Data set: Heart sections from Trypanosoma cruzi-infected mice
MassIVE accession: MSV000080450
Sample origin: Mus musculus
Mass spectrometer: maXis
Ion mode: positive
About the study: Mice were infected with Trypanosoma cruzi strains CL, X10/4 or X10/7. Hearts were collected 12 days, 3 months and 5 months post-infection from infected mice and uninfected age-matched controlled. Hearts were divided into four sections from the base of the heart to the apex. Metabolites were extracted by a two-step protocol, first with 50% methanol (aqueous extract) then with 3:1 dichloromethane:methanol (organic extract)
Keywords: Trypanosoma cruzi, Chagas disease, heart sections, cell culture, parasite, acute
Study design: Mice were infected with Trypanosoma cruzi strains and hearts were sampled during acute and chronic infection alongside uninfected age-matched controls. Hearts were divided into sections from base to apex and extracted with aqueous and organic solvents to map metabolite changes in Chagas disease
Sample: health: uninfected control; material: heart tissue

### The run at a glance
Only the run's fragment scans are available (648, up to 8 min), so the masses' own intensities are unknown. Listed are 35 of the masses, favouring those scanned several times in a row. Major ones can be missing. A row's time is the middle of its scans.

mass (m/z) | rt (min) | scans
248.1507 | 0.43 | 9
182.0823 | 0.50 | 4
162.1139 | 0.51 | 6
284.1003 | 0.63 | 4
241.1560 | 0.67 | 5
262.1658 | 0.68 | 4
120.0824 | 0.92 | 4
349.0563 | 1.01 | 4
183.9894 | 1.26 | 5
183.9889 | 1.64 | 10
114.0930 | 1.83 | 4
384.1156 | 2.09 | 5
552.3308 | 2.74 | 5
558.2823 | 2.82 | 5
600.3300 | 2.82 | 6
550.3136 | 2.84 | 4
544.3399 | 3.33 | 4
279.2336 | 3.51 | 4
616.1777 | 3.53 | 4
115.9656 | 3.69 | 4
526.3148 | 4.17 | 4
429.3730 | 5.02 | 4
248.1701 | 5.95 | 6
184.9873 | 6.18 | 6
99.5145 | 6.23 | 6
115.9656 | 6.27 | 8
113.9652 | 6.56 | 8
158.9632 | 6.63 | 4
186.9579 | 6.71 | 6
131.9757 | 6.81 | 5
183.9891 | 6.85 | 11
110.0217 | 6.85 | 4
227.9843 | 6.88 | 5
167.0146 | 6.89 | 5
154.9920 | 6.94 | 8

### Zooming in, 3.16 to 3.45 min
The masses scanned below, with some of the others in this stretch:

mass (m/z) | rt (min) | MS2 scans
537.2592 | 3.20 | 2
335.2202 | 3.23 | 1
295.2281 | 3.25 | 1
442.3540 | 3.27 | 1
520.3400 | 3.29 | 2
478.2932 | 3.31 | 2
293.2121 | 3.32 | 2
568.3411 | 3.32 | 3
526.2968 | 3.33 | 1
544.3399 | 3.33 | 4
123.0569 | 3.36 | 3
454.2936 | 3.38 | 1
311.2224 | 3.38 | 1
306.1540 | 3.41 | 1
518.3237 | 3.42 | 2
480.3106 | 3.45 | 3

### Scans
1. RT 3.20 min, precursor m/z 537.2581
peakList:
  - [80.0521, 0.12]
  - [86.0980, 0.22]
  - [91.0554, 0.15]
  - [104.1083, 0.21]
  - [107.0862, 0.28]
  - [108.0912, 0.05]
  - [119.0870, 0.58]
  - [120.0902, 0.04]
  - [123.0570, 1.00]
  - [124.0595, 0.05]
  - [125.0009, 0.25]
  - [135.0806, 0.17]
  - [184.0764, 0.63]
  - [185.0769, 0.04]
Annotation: Low-mass fragments fit 119.0870 C9H11+, 104.1083 C5H14NO+, 91.0554 C7H7+, 86.0980 C5H12N+. Commonly read as 104.1083 (choline), 86.0980 (leucine or isoleucine immonium), though other structures fit.

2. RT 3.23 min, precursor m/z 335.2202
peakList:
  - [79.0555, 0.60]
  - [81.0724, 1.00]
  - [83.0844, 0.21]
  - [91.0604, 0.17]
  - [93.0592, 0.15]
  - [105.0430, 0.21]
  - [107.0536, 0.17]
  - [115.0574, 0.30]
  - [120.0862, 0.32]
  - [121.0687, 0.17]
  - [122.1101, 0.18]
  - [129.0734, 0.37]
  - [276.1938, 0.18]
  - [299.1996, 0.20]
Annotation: Best ion formula, uncertain: C20H31O4+. A better scan would help confirm this. Much of the strong signal is not assigned to this ion.

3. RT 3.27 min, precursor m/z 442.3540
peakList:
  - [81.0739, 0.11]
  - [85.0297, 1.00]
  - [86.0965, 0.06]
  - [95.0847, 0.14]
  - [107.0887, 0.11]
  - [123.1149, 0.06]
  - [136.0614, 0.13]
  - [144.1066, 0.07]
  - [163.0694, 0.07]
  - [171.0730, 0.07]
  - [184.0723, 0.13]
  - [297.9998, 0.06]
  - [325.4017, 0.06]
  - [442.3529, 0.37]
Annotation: Best ion formula, uncertain: C25H48NO5+. Class: Fatty Acyls.
Peaks:
442.3529 = C25H48NO5+ precursor
136.0614 = C4H10NO4+
86.0965 = C5H12N+
85.0297 = C4H5O2+

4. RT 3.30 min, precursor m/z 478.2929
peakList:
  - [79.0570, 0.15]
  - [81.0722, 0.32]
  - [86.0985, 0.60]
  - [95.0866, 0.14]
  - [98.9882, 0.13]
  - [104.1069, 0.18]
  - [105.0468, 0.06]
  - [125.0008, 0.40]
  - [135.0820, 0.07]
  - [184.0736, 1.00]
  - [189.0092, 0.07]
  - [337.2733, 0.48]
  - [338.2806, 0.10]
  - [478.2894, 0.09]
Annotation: Ion formula C23H45NO7P+; adduct and structure open. A better scan would help confirm this.

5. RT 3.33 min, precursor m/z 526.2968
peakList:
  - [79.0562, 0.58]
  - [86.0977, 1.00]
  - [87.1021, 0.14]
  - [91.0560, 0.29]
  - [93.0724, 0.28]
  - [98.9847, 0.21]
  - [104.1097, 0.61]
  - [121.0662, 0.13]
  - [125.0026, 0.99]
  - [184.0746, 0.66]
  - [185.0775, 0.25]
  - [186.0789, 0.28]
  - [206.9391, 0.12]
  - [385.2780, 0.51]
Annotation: Best ion formula, uncertain: C27H45NO7P+.
Peaks:
385.2780 = C25H37O3+
186.0789 = C8H12NO4+
184.0746 = C5H15NO4P+
121.0662 = C8H9O+
98.9847 = H4O4P+
91.0560 = C7H7+
86.0977 = C5H12N+
79.0562 = C6H7+

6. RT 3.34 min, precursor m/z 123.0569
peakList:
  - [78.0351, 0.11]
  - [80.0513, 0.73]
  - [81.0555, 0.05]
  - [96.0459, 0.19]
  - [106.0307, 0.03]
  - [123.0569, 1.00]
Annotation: Losses from the precursor: HCN to 96.0459, HNCO to 80.0513, CH3NO to 78.0351. Low-mass fragments fit 80.0513 C5H6N+, 78.0351 C5H4N+.

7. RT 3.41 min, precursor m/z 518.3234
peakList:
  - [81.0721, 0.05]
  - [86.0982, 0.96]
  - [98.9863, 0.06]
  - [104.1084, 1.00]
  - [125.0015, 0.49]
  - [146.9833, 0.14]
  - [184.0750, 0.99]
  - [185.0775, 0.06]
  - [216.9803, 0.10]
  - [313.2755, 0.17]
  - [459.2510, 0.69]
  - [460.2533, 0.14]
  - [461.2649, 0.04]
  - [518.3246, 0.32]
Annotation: C24H50NO7P, [M+Na]+: LPC 16:0 or an isomer (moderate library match). Belongs to lysophosphatidylcholine.
Peaks:
518.3246 = C24H50NNaO7P+ precursor
459.2510 = C21H41NaO7P+ (loss of C3H9N)
313.2755 = C19H37O3+
146.9833 = C2H5NaO4P+
104.1084 = C5H14NO+
86.0982 = C5H12N+

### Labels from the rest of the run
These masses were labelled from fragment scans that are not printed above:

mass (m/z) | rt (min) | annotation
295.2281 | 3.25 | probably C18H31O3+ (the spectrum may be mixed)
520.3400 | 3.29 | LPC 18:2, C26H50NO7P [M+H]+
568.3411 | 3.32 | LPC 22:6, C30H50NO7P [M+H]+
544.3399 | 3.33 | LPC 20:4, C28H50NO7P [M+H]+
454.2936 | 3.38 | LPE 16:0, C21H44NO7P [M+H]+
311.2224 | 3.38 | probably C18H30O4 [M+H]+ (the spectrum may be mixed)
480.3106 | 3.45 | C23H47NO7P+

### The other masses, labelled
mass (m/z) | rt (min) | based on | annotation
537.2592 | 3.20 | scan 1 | unknown
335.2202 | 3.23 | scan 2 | tentatively C20H31O4+ (the spectrum may be mixed)
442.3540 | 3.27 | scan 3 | tentatively C25H48NO5+
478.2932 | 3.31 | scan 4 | probably C23H45NO7P+
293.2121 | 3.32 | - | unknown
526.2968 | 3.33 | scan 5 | tentatively C27H45NO7P+
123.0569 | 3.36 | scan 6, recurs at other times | unknown (perhaps background, or a peak's tail)
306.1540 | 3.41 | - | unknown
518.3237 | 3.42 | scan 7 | tentatively LPC 16:0 or an isomer, C24H50NO7P [M+Na]+